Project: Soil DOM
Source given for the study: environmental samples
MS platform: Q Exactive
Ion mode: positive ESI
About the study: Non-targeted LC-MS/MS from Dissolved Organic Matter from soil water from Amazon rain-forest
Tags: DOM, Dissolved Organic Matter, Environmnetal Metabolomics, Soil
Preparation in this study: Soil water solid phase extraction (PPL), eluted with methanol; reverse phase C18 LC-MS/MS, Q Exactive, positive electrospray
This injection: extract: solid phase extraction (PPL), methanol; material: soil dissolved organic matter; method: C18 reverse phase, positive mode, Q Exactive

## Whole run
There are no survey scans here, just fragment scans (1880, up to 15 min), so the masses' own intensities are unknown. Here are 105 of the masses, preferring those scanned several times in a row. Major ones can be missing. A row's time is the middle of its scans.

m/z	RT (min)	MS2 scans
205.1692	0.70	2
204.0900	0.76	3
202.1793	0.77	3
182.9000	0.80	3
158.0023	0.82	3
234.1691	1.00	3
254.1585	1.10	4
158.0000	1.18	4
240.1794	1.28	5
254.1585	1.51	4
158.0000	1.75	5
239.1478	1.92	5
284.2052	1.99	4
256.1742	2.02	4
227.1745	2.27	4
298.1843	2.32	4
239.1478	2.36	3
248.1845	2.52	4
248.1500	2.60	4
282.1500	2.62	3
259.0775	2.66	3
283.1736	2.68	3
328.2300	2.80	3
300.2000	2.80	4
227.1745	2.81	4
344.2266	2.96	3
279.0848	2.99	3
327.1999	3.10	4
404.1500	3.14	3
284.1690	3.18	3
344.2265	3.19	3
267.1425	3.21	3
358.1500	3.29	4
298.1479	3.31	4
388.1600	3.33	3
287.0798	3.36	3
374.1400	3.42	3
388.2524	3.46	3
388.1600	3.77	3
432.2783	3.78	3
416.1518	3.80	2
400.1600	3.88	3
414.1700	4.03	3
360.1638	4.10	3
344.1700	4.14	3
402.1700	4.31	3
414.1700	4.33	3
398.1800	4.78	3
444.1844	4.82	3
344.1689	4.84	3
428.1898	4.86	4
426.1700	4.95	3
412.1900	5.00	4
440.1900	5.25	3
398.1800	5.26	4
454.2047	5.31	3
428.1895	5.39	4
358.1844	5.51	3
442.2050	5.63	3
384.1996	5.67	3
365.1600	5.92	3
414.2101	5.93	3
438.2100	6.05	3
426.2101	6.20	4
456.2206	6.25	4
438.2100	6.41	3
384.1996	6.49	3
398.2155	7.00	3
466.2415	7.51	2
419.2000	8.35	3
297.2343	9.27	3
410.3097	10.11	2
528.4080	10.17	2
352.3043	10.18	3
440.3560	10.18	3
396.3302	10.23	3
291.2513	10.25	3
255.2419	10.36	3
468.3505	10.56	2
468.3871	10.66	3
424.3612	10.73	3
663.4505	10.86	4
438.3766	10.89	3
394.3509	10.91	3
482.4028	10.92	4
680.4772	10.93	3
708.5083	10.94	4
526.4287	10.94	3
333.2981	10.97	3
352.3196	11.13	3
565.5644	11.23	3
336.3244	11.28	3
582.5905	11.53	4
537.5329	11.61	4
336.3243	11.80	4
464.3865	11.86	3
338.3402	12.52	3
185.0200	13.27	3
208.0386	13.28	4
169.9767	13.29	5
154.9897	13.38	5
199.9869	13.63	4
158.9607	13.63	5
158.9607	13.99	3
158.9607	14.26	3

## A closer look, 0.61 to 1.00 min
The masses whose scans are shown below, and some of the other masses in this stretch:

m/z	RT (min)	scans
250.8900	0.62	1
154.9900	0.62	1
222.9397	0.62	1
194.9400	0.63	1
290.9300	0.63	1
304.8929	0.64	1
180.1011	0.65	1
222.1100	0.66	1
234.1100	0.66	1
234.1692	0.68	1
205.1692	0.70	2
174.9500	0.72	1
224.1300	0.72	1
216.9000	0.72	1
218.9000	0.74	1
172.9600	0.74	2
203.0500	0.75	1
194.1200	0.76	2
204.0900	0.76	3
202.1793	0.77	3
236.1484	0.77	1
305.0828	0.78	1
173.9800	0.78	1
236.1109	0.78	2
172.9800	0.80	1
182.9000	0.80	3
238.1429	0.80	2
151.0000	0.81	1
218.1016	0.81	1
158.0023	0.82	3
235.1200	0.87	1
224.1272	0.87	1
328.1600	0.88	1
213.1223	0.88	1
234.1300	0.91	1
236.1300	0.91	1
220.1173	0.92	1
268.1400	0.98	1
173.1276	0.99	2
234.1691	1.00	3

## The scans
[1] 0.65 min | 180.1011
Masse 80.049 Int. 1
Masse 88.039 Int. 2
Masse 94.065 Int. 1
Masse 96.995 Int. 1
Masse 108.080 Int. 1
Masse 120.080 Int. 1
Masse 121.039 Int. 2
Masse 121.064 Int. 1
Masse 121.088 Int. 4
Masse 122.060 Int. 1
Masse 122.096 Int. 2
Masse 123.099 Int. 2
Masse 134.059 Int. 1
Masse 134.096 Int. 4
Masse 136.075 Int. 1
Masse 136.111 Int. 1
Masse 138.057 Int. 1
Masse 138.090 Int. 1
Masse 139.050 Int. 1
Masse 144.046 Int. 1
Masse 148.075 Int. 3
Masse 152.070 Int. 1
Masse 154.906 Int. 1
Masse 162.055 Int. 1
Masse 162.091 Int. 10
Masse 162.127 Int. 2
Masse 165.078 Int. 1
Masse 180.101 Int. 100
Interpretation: Likely formula C10H13NO2 ([M+H]+, ion C10H14NO2+). Confidence 0.80.
Fragment ions: 80.049 C5H6N+ (C5H8O2 lost); 88.039 C3H6NO2+ (C7H8 lost); 94.065 C6H8N+ (C4H6O2 lost); 108.080 C7H10N+ (C3H4O2 lost); 120.080 C8H10N+ (C2H4O2 lost); 121.064 C8H9O+ (C2H5NO lost); 121.088 C8H11N+•; 122.060 C7H8NO+ (C3H6O lost); 122.096 C8H12N+ (C2H2O2 lost); 134.059 C8H8NO+ (C2H6O lost); 134.096 C9H12N+ (CH2O2 lost); 136.075 C8H10NO+ (C2H4O lost); 136.111 C9H14N+ (CO2 lost); 138.090 C8H12NO+ (C2H2O lost); 148.075 C9H10NO+ (CH4O lost); 152.070 C8H10NO2+ (C2H4 lost); 162.091 C10H12NO+ (H2O lost); 180.101 C10H14NO2+ (precursor)

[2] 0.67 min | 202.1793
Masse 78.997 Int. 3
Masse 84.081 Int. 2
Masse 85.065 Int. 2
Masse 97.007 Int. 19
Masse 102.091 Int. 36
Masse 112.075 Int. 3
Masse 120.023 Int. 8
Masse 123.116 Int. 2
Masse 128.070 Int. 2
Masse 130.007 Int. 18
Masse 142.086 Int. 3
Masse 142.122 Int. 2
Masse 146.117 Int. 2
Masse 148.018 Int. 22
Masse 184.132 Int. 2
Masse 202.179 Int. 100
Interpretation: The ion is C11H24NO2+.

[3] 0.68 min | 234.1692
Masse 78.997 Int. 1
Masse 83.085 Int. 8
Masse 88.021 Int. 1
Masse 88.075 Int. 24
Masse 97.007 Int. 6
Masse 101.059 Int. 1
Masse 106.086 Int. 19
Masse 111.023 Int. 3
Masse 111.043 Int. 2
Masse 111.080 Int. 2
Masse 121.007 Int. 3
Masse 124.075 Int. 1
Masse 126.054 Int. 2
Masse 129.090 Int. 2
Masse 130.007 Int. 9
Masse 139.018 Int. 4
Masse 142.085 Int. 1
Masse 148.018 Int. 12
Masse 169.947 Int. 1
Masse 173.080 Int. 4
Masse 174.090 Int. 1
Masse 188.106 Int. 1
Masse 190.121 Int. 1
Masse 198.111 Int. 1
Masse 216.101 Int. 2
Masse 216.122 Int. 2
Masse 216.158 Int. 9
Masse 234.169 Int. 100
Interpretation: Tentative composition C11H24NO4+. Confidence 0.88.
Fragment ions: 83.085 C6H11+ (C5H13NO4 lost); 88.075 C4H10NO+ (C7H14O3 lost); 101.059 C5H9O2+ (C6H15NO2 lost); 106.086 C4H12NO2+ (C7H12O2 lost); 111.043 C6H7O2+; 111.080 C7H11O+; 124.075 C7H10NO+; 126.054 C6H8NO2+; 129.090 C7H13O2+ (C4H11NO2 lost); 216.158 C11H22NO3+ (H2O lost); 234.169 C11H24NO4+ (precursor)

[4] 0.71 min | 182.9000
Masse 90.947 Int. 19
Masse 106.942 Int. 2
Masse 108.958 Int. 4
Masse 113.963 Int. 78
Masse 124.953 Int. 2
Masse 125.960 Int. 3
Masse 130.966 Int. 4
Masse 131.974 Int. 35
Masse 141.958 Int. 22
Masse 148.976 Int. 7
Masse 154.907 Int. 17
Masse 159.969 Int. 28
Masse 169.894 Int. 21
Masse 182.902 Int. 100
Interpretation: Reads as inorganic or metal-containing ion. Confidence 0.80.

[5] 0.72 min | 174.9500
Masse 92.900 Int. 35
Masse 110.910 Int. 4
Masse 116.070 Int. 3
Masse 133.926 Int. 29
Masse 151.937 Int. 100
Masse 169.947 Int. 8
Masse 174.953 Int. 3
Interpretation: Reads as inorganic or metal-containing ion. Confidence 0.80.

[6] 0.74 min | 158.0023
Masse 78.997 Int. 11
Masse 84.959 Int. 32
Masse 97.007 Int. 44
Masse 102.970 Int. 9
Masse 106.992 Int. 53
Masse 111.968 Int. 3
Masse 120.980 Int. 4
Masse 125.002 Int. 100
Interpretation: Likely calcium adduct ion: CaC6H4N3+. Confidence 0.67.

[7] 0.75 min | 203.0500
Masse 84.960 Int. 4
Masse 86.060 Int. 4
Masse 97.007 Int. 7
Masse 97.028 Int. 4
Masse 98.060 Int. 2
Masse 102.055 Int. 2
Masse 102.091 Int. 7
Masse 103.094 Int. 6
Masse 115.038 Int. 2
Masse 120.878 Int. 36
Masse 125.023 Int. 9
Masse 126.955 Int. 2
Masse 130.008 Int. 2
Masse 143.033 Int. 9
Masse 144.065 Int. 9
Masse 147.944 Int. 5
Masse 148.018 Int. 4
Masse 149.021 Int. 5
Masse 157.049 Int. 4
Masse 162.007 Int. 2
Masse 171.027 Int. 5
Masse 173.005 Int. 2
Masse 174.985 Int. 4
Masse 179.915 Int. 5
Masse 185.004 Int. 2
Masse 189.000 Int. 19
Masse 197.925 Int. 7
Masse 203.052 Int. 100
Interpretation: Low-mass fragments fit 144.065 C6H10NO3+, 125.023 C6H5O3+, 98.060 C5H8NO+, 97.028 C5H5O2+, 86.060 C4H8NO+.

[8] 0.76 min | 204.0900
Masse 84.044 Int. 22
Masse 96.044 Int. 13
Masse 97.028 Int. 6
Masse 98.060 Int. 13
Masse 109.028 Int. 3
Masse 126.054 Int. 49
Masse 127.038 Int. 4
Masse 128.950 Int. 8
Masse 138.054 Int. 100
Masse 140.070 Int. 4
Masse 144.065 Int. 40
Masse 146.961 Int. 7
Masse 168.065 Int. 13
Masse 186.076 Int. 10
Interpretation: Low-mass fragments fit 138.054 C7H8NO2+, 98.060 C5H8NO+, 96.044 C5H6NO+, 84.044 C4H6NO+.

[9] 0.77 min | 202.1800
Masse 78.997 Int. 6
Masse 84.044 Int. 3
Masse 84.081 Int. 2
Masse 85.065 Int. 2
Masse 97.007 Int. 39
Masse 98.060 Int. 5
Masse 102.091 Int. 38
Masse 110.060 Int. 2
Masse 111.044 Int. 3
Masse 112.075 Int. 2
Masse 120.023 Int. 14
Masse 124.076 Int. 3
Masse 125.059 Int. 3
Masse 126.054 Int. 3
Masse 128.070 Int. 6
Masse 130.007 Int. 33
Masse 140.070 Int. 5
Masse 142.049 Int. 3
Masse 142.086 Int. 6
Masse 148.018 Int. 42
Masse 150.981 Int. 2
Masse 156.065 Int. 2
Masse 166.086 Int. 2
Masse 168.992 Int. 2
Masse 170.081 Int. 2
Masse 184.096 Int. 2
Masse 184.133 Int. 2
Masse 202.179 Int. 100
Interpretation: The ion is C11H24NO2+.

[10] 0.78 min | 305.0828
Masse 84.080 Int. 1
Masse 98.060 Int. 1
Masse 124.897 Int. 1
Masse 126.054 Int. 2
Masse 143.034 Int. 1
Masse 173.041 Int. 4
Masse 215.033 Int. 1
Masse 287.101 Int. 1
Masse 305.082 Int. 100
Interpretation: Neutral losses: C5H8O4 to 173.041. Low-mass fragments fit 143.034 C6H7O4+, 98.060 C5H8NO+, 84.080 C5H10N+.

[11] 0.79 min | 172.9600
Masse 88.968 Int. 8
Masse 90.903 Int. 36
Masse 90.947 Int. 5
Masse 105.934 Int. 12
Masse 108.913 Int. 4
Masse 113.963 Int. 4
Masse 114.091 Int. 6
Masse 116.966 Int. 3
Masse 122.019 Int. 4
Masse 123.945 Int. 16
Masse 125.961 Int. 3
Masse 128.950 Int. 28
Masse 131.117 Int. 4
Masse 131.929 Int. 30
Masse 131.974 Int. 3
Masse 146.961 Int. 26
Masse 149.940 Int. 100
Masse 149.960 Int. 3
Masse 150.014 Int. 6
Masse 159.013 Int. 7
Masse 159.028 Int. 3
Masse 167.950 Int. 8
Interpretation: Reads as inorganic or metal-containing ion. Confidence 0.80.

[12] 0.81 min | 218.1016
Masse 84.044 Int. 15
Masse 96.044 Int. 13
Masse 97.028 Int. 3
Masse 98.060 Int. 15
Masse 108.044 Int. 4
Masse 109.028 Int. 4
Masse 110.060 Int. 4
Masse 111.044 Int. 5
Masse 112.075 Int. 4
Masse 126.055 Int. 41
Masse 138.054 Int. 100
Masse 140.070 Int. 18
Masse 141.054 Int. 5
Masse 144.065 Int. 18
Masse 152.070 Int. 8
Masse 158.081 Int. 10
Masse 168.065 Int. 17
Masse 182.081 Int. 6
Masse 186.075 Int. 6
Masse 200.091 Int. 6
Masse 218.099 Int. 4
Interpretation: The ion is C9H16NO5+. Confidence 1.00.
Fragment ions: 84.044 C4H6NO+ (C5H10O4 lost); 96.044 C5H6NO+ (C4H10O4 lost); 98.060 C5H8NO+ (C4H8O4 lost); 111.044 C6H7O2+ (C3H9NO3 lost); 126.055 C6H8NO2+ (C3H8O3 lost); 138.054 C7H8NO2+; 140.070 C7H10NO2+ (C2H6O3 lost); 141.054 C7H9O3+ (C2H7NO2 lost); 144.065 C6H10NO3+ (C3H6O2 lost); 152.070 C8H10NO2+; 158.081 C7H12NO3+ (C2H4O2 lost); 168.065 C8H10NO3+; 182.081 C9H12NO3+ (2 H2O lost); 186.075 C8H12NO4+ (CH4O lost); 200.091 C9H14NO4+ (H2O lost)

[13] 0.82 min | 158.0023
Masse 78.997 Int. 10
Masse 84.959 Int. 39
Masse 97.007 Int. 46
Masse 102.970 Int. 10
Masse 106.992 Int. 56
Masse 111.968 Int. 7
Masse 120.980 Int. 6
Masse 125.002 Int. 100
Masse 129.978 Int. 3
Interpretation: Likely calcium adduct ion: CaC6H4N3+. Confidence 0.67.

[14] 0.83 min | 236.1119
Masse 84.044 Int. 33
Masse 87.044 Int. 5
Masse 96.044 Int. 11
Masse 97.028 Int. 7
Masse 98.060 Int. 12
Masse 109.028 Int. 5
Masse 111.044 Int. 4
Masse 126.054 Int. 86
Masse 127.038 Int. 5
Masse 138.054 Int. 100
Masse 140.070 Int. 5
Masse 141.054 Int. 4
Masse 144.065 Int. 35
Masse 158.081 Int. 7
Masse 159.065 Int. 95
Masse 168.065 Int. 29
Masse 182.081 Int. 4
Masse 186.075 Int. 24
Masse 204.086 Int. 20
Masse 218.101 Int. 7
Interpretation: Likely Methyl 2-acetamido-2-deoxy-glucopyranoside, COC1OC(CO)C(O)C(O)C1NC(C)=O or a close isomer (C9H17NO6, [M+H]+). Confidence 0.75.
Fragment ions: 84.044 C4H6NO+ (C5H12O5 lost); 87.044 C4H7O2+ (C5H11NO4 lost); 96.044 C5H6NO+; 97.028 C5H5O2+; 98.060 C5H8NO+ (C4H10O5 lost); 109.028 C6H5O2+; 111.044 C6H7O2+; 126.054 C6H8NO2+; 127.038 C6H7O3+; 138.054 C7H8NO2+; 140.070 C7H10NO2+; 141.054 C7H9O3+; 144.065 C6H10NO3+ (C3H8O3 lost); 158.081 C7H12NO3+ (C2H6O3 lost); 159.065 C7H11O4+ (C2H7NO2 lost); 168.065 C8H10NO3+; 182.081 C9H12NO3+ (3 H2O lost); 186.075 C8H12NO4+; 204.086 C8H14NO5+ (CH4O lost); 218.101 C9H16NO5+ (H2O lost)

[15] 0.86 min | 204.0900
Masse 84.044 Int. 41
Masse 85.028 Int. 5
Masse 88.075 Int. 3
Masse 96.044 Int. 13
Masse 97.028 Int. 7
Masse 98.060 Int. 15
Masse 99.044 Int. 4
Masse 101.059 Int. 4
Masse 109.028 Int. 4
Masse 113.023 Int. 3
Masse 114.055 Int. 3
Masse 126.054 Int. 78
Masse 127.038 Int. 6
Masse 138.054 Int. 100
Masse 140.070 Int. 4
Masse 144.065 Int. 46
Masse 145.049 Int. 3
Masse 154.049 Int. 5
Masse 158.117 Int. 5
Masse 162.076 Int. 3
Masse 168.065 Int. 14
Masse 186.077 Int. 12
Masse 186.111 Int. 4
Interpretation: Low-mass fragments fit 138.054 C7H8NO2+, 98.060 C5H8NO+, 96.044 C5H6NO+, 84.044 C4H6NO+.

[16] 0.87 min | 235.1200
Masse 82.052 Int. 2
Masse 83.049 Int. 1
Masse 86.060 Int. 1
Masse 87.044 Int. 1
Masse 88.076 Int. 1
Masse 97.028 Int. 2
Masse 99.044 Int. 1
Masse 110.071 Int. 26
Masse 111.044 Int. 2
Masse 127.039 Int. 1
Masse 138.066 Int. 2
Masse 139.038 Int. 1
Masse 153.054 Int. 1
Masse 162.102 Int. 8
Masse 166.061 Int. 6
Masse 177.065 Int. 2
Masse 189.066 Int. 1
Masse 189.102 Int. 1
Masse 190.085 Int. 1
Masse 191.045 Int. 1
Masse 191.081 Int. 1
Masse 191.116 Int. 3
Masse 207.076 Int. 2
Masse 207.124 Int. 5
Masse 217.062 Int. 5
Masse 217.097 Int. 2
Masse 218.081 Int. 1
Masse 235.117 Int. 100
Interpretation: Low-mass fragments fit 162.102 C9H12N3+, 138.066 C6H8N3O+, 110.071 C5H8N3+, 83.049 C5H7O+.

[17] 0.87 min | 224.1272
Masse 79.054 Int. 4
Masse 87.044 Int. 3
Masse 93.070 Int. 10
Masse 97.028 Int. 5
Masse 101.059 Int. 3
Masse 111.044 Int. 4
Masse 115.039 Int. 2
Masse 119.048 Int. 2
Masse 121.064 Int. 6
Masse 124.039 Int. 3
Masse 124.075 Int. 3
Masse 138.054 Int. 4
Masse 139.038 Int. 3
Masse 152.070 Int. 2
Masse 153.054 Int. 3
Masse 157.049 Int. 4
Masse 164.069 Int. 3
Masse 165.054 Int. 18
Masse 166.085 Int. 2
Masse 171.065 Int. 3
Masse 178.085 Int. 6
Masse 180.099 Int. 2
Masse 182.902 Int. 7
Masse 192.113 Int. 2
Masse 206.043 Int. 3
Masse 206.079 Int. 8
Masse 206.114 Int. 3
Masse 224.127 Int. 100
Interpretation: The ion is C12H18NO3+. Confidence 0.99.
Fragment ions: 79.054 C6H7+ (C6H11NO3 lost); 87.044 C4H7O2+ (C8H11NO lost); 93.070 C7H9+ (C5H9NO3 lost); 97.028 C5H5O2+ (C7H13NO lost); 101.059 C5H9O2+ (C7H9NO lost); 111.044 C6H7O2+ (C6H11NO lost); 115.039 C5H7O3+ (C7H11N lost); 119.048 C8H7O+ (C4H11NO2 lost); 121.064 C8H9O+ (C4H9NO2 lost); 124.039 C6H6NO2+ (C6H12O lost); 124.075 C7H10NO+ (C5H8O2 lost); 138.054 C7H8NO2+ (C5H10O lost); 139.038 C7H7O3+ (C5H11N lost); 152.070 C8H10NO2+ (C4H8O lost); 153.054 C8H9O3+ (C4H9N lost); 164.069 C9H10NO2+ (C3H8O lost); 165.054 C9H9O3+ (C3H9N lost); 166.085 C9H12NO2+ (C3H6O lost); 178.085 C10H12NO2+ (C2H6O lost); 224.127 C12H18NO3+ (precursor)

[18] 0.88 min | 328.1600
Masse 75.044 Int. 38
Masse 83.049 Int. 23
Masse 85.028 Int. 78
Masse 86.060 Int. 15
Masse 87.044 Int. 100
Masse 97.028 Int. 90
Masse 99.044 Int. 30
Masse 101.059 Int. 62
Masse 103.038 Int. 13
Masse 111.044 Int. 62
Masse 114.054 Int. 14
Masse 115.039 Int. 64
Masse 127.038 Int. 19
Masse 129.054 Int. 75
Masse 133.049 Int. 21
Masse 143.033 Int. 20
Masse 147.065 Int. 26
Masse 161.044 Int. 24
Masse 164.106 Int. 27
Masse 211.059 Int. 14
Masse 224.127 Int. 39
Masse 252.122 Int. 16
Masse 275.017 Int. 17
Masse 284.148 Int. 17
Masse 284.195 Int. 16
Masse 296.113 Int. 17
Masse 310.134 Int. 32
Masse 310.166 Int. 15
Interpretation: The ion is C12H26NO9+. Confidence 1.00.
Fragment ions: 75.044 C3H7O2+; 83.049 C5H7O+; 85.028 C4H5O2+; 87.044 C4H7O2+; 97.028 C5H5O2+; 99.044 C5H7O2+; 101.059 C5H9O2+; 103.038 C4H7O3+; 111.044 C6H7O2+; 115.039 C5H7O3+; 127.038 C6H7O3+; 129.054 C6H9O3+; 133.049 C5H9O4+ (C7H17NO5 lost); 143.033 C6H7O4+; 147.065 C6H11O4+ (C6H15NO5 lost); 161.044 C6H9O5+; 164.106 C10H14NO+; 211.059 C10H11O5+

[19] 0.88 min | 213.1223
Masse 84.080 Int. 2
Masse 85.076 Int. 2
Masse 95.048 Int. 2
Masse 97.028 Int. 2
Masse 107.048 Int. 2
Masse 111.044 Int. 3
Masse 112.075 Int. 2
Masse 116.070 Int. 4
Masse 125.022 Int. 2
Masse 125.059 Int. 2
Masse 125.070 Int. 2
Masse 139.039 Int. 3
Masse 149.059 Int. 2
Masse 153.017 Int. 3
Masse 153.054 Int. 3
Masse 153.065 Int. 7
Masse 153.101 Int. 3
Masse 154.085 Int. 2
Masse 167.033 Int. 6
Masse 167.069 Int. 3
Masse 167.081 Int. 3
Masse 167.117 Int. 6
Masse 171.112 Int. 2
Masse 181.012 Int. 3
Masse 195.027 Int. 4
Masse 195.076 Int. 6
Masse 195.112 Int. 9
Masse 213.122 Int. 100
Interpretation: Likely formula C10H16N2O3 ([M+H]+, ion C10H17N2O3+). Confidence 0.83.
Possible structures for C10H16N2O3 [M+H]+ (probability): Pro-Pro, O=C(O)C1CCCN1C(=O)C1CCCN1: 0.42; none of these: 0.58
Fragment ions: 84.080 C5H10N+ (C5H7NO3 lost); 85.076 C4H9N2+ (C6H8O3 lost); 95.048 C6H7O+ (C4H10N2O2 lost); 97.028 C5H5O2+ (C5H12N2O lost); 107.048 C7H7O+ (C3H10N2O2 lost); 111.044 C6H7O2+ (C4H10N2O lost); 112.075 C6H10NO+ (C4H7NO2 lost); 116.070 C5H10NO2+ (C5H7NO lost); 125.022 C6H5O3+ (C4H12N2 lost); 125.059 C7H9O2+ (C3H8N2O lost); 125.070 C6H9N2O+ (C4H8O2 lost); 139.039 C7H7O3+ (C3H10N2 lost); 149.059 C9H9O2+; 153.054 C8H9O3+ (C2H8N2 lost); 153.065 C7H9N2O2+ (C3H8O lost); 153.101 C8H13N2O+ (C2H4O2 lost); 154.085 C8H12NO2+ (C2H5NO lost); 167.069 C9H11O3+ (CH6N2 lost); 167.081 C8H11N2O2+ (C2H6O lost); 167.117 C9H15N2O+ (CH2O2 lost); 171.112 C8H15N2O2+ (C2H2O lost); 195.112 C10H15N2O2+ (H2O lost); 213.122 C10H17N2O3+ (precursor)

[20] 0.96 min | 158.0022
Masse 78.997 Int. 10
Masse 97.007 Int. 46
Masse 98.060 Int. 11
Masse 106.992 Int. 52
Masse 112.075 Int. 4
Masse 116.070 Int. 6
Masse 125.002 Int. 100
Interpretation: Not annotated.

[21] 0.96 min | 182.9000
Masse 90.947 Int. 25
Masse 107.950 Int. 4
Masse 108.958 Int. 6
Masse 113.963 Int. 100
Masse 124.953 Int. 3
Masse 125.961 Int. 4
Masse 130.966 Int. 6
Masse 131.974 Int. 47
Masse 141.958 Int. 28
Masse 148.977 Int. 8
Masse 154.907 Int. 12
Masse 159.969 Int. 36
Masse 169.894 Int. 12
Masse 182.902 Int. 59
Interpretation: Reads as inorganic or metal-containing ion. Confidence 0.80.

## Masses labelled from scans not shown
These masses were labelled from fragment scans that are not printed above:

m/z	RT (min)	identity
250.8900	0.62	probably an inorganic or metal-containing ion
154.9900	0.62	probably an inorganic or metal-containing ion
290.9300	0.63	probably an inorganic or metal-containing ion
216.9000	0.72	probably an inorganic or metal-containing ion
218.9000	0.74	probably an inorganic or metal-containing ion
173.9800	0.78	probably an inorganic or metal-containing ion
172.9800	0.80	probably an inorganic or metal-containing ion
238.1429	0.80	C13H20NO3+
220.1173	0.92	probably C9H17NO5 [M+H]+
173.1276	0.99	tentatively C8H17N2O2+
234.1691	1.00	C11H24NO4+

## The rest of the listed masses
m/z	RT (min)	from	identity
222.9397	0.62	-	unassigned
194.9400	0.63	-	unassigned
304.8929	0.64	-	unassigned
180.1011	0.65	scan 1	probably C10H13NO2 [M+H]+
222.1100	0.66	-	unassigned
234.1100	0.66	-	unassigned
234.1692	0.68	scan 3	tentatively C11H24NO4+
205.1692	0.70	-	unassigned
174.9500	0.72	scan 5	probably an inorganic or metal-containing ion
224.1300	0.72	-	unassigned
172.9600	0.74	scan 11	probably an inorganic or metal-containing ion
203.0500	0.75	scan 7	unassigned
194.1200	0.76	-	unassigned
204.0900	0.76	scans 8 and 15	unassigned
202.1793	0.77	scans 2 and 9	probably C11H24NO2+
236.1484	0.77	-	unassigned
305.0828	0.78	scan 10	unassigned
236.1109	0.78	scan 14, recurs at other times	likely Methyl 2-acetamido-2-deoxy-glucopyranoside or an isomer, C9H17NO6 [M+H]+ (perhaps background, or a peak's tail)
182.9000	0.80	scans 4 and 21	probably an inorganic or metal-containing ion
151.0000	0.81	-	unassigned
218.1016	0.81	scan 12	C9H16NO5+
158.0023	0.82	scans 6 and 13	probably a calcium adduct ion
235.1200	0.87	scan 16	unassigned
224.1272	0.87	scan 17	C12H18NO3+
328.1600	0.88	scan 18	C12H26NO9+
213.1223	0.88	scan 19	probably C10H16N2O3 [M+H]+
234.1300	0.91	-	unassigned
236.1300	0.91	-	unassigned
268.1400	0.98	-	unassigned